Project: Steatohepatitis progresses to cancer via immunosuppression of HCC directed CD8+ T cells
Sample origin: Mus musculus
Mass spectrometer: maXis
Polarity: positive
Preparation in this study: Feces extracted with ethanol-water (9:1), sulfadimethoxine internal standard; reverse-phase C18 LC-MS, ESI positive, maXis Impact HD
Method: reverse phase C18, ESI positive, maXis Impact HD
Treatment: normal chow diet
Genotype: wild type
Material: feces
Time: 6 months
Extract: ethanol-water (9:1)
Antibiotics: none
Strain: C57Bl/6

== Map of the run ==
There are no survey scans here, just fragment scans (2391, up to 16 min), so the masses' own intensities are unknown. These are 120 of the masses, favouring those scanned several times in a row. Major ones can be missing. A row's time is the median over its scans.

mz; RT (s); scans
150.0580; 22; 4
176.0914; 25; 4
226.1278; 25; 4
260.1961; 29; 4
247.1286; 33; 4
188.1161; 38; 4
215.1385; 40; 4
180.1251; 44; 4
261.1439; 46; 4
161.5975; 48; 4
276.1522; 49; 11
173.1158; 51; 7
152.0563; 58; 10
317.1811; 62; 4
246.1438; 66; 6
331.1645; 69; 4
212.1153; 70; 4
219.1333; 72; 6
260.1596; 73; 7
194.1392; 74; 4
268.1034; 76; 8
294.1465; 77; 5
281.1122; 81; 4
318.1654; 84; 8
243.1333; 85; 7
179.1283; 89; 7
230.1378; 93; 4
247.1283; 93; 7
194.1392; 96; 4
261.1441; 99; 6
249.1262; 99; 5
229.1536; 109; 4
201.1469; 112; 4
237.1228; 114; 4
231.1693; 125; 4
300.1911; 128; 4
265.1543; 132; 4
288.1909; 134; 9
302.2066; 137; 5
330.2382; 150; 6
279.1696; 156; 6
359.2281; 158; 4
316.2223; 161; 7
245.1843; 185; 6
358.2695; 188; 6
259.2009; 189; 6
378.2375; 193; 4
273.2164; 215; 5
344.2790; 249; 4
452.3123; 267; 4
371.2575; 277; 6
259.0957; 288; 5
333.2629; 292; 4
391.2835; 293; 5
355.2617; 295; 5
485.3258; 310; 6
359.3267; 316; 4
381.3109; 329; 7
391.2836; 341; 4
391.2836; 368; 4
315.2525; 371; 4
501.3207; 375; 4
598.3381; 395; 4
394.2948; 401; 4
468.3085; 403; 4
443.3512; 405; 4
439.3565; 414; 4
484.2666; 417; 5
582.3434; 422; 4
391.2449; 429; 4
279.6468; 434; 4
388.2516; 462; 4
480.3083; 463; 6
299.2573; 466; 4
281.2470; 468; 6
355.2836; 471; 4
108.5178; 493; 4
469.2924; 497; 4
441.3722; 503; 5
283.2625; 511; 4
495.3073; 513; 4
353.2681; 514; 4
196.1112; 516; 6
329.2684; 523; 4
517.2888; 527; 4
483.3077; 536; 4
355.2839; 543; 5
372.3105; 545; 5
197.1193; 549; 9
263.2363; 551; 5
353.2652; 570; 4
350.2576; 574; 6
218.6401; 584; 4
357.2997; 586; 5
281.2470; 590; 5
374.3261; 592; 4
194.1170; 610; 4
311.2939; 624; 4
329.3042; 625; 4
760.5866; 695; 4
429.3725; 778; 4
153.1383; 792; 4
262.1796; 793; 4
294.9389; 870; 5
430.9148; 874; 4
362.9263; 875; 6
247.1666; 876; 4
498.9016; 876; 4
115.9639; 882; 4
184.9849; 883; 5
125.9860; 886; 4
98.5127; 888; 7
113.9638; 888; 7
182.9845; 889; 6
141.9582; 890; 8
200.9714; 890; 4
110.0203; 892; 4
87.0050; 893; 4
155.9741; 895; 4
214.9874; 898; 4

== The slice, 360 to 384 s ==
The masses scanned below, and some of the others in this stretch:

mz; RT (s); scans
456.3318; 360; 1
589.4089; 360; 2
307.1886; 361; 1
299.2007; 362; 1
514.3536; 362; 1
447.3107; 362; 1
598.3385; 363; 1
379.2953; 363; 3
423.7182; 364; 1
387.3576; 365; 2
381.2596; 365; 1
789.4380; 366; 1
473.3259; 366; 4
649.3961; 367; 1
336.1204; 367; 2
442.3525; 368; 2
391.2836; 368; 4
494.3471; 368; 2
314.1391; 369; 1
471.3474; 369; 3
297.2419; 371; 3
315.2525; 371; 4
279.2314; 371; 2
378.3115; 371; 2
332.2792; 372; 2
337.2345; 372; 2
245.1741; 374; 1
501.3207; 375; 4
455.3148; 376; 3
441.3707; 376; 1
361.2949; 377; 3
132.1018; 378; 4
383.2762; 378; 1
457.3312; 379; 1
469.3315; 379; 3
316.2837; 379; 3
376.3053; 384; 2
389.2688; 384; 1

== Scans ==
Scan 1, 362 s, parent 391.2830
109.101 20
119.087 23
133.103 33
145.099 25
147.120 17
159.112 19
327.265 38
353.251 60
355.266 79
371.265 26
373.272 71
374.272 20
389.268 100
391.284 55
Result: Composition C24H39O4+; not identified further. Some main peaks are unassigned, so the spectrum may be mixed.

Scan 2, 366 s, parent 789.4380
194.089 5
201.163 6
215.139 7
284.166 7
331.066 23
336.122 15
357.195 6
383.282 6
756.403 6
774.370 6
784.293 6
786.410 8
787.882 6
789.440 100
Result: Composition C41H66NaO13+; not identified further.

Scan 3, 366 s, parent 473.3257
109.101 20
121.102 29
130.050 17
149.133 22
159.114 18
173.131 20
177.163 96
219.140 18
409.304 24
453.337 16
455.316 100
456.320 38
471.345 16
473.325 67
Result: Composition C29H45O5+; not identified further. This scan alone may not settle the call.
Annotated peaks:
- 473.325 C29H45O5+ precursor
- 455.316 C29H43O4+
- 177.163 C13H21+
- 173.131 C13H17+
- 121.102 C9H13+
- 109.101 C8H13+

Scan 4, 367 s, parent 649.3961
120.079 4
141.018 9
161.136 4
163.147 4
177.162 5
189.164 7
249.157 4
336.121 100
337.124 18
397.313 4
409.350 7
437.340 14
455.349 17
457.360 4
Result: Tentative composition C36H57O10+. This scan alone may not settle the call.
Annotated peaks:
- 455.349 C30H47O3+
- 437.340 C30H45O2+
- 336.121 C17H20O7+•
- 189.164 C14H21+
- 177.162 C13H21+
- 163.147 C12H19+
- 141.018 C6H5O4+

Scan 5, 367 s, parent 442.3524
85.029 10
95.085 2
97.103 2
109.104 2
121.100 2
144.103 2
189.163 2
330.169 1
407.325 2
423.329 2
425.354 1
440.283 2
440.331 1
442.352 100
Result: [M+H]+ of CAR 18:1;O, C25H47NO5 (rule-based lipid annotation).
Annotated peaks:
- 442.352 C25H48NO5+ precursor
- 189.163 C14H21+
- 144.103 C7H14NO2+
- 121.100 C9H13+
- 95.085 C7H11+
- 85.029 C4H5O2+

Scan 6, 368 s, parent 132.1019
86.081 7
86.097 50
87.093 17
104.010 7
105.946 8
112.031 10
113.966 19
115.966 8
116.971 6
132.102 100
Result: C6H14NO2+; most likely C6H13NO2 as [M+H]+. No structure assigned.

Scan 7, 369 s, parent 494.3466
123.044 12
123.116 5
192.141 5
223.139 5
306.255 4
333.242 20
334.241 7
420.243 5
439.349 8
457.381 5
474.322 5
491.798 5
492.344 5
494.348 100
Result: Tentative composition C28H48NO6+.

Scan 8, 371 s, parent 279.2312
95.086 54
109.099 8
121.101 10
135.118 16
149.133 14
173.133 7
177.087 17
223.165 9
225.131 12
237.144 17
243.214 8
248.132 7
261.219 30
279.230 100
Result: Composition C18H31O2+; not identified further.

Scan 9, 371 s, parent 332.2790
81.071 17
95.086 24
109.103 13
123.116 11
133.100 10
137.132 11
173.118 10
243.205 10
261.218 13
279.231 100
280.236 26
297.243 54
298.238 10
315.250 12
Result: C18H38NO4+; most likely C18H34O4 as [M+NH4]+. No structure assigned.
Annotated peaks:
- 298.238 C17H32NO3+
- 297.243 C18H33O3+
- 279.231 C18H31O2+
- 137.132 C10H17+
- 123.116 C9H15+
- 95.086 C7H11+

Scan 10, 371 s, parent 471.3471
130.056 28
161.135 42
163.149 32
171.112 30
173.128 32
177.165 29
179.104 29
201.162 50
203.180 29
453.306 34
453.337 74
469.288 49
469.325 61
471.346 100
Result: Composition C30H47O4+; not identified further. Some main peaks are unassigned, so the spectrum may be mixed.

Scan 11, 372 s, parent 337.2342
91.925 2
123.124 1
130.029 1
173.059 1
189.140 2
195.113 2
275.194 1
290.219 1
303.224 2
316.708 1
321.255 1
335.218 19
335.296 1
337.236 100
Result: Elutes with scan 9, and together they fit one molecule, C18H34O4, as [M+NH4]+ there and [M+Na]+ here. The ion is then C18H34NaO4+.

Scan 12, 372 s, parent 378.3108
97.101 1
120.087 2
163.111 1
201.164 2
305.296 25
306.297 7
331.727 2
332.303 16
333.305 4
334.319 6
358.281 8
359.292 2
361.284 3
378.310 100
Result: Composition C22H40N3O2+; not identified further. This scan alone may not settle the call.

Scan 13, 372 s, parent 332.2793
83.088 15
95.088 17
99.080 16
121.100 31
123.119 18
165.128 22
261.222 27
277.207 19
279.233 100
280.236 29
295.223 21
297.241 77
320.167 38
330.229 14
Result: Tentative composition C18H38NO4+.
Annotated peaks:
- 297.241 C18H33O3+
- 279.233 C18H31O2+
- 261.222 C18H29O+
- 165.128 C11H17O+
- 121.100 C9H13+
- 99.080 C6H11O+

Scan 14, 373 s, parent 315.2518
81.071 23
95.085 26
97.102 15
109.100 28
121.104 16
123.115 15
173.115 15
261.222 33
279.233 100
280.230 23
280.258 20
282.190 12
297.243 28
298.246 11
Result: Appears at about the same time as scan 9, and together they fit one molecule, C18H34O4, as [M+NH4]+ there and [M+H]+ here. The ion is then C18H35O4+.
Annotated peaks:
- 297.243 C18H33O3+
- 279.233 C18H31O2+
- 261.222 C18H29O+
- 109.100 C8H13+
- 95.085 C7H11+

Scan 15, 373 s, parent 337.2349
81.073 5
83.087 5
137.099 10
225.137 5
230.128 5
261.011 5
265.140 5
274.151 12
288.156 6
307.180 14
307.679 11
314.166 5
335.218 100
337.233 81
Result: Appears at about the same time as scan 9, and together they fit one molecule, C18H34O4, as [M+NH4]+ there and [M+Na]+ here. The ion is then C18H34NaO4+.

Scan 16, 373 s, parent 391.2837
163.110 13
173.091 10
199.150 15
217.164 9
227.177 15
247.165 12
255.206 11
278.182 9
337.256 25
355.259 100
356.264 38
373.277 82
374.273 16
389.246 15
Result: Composition C24H39O4+; not identified further. This scan alone may not settle the call.

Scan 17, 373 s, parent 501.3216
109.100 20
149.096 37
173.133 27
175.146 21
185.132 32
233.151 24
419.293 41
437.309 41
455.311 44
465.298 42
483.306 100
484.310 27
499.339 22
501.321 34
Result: Tentative composition C30H45O6+. This scan alone may not settle the call.

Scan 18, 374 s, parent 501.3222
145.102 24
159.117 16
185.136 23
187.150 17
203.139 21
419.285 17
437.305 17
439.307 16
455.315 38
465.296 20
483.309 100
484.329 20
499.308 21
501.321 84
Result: Tentative composition C30H45O6+.

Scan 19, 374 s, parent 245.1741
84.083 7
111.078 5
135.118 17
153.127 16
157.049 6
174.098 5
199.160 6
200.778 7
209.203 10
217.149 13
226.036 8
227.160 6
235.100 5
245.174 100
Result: Composition C13H25O4+; not identified further.

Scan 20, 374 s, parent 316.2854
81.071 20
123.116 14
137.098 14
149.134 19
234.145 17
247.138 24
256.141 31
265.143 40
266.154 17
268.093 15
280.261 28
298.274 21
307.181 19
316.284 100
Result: Tentative composition C18H38NO3+. This scan alone may not settle the call.

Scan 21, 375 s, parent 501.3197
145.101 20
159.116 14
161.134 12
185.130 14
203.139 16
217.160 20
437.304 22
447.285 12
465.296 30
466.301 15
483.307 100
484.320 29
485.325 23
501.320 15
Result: C30H45O6+; most likely C30H44O6 as [M+H]+. No structure assigned.
Annotated peaks:
- 501.320 C30H45O6+ precursor
- 484.320 C30H44O5+•
- 483.307 C30H43O5+
- 437.304 C29H41O3+
- 217.160 C15H21O+
- 159.116 C12H15+
- 145.101 C11H13+

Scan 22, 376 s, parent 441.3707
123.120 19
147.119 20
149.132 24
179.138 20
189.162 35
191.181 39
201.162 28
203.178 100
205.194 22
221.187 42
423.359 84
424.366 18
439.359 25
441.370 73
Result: Composition C30H49O2+; not identified further. This scan alone may not settle the call.

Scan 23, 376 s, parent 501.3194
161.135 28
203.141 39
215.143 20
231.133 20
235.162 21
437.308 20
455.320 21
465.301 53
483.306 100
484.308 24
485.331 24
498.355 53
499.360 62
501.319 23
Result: Composition C30H45O6+; not identified further. This scan alone may not settle the call. Some main peaks are unassigned, so the spectrum may be mixed.

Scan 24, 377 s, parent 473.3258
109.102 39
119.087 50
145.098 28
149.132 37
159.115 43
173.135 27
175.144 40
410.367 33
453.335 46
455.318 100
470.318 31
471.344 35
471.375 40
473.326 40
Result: Tentative composition C29H45O5+. Some main peaks are unassigned, so the spectrum may be mixed.

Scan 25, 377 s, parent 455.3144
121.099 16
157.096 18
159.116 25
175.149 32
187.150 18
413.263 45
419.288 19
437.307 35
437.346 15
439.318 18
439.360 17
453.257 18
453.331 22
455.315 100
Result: Tentative composition C29H43O4+.

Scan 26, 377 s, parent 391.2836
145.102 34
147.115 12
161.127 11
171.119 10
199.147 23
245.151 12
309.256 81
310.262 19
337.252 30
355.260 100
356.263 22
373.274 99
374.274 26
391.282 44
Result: Tentatively 12-Ketolithocholic acid, CC(CCC(=O)O)C1CCC2C3CCC4CC(O)CCC4(C)C3CC(=O)C12C (C24H38O4, [M+H]+).
Ranked candidates for C24H38O4 [M+H]+:
- 12-Ketolithocholic acid, CC(CCC(=O)O)C1CCC2C3CCC4CC(O)CCC4(C)C3CC(=O)C12C, p=52%
- CC(CCC(=O)O)C1CCC2C3CCC4CCCCC4(C)C3C(=O)C(O)C12C, p=7%
- 3beta-Hydroxy-11-oxo-5beta-cholan-24-oic Acid, CC(CCC(=O)O)C1CCC2C3CCC4CC(O)CCC4(C)C3C(=O)CC12C, p=4%
- 3a,7k-chenodeoxy-cholic-acid, CC(CCC(=O)O)C1CCC2C3C(=O)CC4CC(O)CCC4(C)C3CCC12C, p=4%
- 7beta-Hydroxy-12-oxo-5beta-cholan-24-oic Acid, CC(CCC(=O)O)C1CCC2C3C(O)CC4CCCCC4(C)C3CC(=O)C12C, p=4%
- none of these, p=29%
Annotated peaks:
- 391.282 C24H39O4+ precursor
- 373.274 C24H37O3+
- 355.260 C24H35O2+
- 337.252 C24H33O+
- 309.256 C23H33+
- 199.147 C15H19+

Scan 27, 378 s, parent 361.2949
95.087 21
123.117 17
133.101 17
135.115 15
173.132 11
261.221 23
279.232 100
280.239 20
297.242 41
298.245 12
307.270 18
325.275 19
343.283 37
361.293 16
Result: C20H41O5+; most likely C20H40O5 as [M+H]+. No structure assigned.
Ranked candidates for C20H40O5 [M+H]+:
- 12-ethoxy-9,13-dihydroxyoctadecanoic acid, CCCCCC(O)C(CCC(O)CCCCCCCC(=O)O)OCC, p=13%
- ethyl 9,10,18-trihydroxyoctadecanoate, CCOC(=O)CCCCCCCC(O)C(O)CCCCCCCCO, p=11%
- ethyl 9,10,12-trihydroxyoctadecanoate, CCCCCCC(O)CC(O)C(O)CCCCCCCC(=O)OCC, p=5%
- CCOC(CCCCCCCC(=O)O)C(O)CCCCCCCCO (in silico), p=5%
- none of these, p=66%
Annotated peaks:
- 361.293 C20H41O5+ precursor
- 343.283 C20H39O4+
- 325.275 C20H37O3+
- 297.242 C18H33O3+
- 279.232 C18H31O2+
- 261.221 C18H29O+
- 173.132 C13H17+
- 133.101 C10H13+
- 123.117 C9H15+

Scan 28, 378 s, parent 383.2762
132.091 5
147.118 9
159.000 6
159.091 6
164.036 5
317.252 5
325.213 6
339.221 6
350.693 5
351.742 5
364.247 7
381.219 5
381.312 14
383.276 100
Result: Elutes with scan 27, and the two masses fit one molecule, C20H40O5, as [M+H]+ there and [M+Na]+ here. Without that clue: Tentative composition C22H39O5+. This scan alone may not settle the call.

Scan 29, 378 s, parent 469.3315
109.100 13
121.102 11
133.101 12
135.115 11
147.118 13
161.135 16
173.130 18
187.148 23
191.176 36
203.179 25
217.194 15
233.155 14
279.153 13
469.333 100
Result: Tentative composition C30H45O4+. This scan alone may not settle the call.

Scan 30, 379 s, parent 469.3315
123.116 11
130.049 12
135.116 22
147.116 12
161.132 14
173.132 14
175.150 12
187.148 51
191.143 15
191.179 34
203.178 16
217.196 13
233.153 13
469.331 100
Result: Tentative composition C30H45O4+.
Ranked candidates for C30H46O5 [M+H-H2O]+:
- CC1(C)CCC2(C(=O)O)CCC3(C(=O)O)C(=CCC4C5(C)CCC(O)C(C)(C)C5CCC43C)C2C1, p=10%
- none of these, p=90%
Annotated peaks:
- 469.331 C30H45O4+ precursor
- 233.153 C15H21O2+
- 203.178 C15H23+
- 191.179 C14H23+
- 191.143 C13H19O+
- 187.148 C14H19+
- 173.132 C13H17+
- 161.132 C12H17+
- 147.116 C11H15+
- 135.116 C10H15+
- 123.116 C9H15+

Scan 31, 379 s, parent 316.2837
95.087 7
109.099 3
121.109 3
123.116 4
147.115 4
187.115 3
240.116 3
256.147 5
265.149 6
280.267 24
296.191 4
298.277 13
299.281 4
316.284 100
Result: Tentative composition C18H38NO3+.

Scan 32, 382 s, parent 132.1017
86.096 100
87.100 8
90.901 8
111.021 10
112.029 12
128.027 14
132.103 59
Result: Ranked ion formulas (unconfirmed): C6H14NO2+, score 0.34. Mass differences fit CH2O2 to 86.096. Small ions: 86.096 C5H12N+.

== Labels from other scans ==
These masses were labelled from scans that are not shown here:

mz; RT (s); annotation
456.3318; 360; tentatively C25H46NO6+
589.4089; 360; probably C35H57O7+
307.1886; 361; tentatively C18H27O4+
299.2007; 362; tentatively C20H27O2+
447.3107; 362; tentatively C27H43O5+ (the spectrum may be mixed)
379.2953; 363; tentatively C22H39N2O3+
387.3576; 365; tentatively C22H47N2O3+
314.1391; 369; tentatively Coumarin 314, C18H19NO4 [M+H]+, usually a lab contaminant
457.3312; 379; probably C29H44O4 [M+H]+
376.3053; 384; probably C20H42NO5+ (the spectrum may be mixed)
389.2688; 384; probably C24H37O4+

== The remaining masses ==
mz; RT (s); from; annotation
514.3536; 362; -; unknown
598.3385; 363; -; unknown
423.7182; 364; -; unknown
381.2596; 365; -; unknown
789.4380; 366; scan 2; probably C41H66NaO13+
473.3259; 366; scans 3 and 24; probably C29H45O5+
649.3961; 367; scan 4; tentatively C36H57O10+
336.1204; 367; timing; probably [M+Na]+ of the molecule that gives 314.1391 (tentatively Coumarin 314), usually a lab contaminant
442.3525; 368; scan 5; CAR 18:1;O, C25H47NO5 [M+H]+
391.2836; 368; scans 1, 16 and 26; tentatively 12-Ketolithocholic acid, C24H38O4 [M+H]+
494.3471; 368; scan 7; tentatively C28H48NO6+
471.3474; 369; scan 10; probably C30H47O4+ (the spectrum may be mixed)
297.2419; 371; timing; probably [M+H-H2O]+ of the molecule that gives 332.2792 (C18H34O4)
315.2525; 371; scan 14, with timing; probably [M+H]+ of the molecule that gives 332.2792 (C18H34O4)
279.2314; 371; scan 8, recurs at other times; probably C18H31O2+ (perhaps background, or a peak's tail)
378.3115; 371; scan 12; probably C22H40N3O2+
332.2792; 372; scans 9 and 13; probably C18H34O4 [M+NH4]+
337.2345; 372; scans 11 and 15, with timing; probably [M+Na]+ of the molecule that gives 332.2792 (C18H34O4)
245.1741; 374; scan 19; probably C13H25O4+
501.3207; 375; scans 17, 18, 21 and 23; probably C30H44O6 [M+H]+
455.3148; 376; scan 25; tentatively C29H43O4+
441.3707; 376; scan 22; probably C30H49O2+
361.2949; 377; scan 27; probably C20H40O5 [M+H]+
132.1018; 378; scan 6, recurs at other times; probably C6H13NO2 [M+H]+ (perhaps background, or a peak's tail)
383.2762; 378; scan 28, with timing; tentatively C22H39O5+, though it may just be [M+Na]+ of the molecule that gives 361.2949 (C20H40O5)
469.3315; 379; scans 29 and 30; tentatively C30H45O4+
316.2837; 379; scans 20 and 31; tentatively C18H38NO3+

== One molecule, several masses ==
- At 369 s, 2 masses probably come from one molecule, tentatively Coumarin 314 (C18H19NO4), usually a lab contaminant: 314.1391 [M+H]+ and 336.1204 [M+Na]+.
- At 372 s, 4 masses probably come from one molecule, C18H34O4: 332.2792 [M+NH4]+, 315.2525 [M+H]+, 337.2345 [M+Na]+ and 297.2419 [M+H-H2O]+.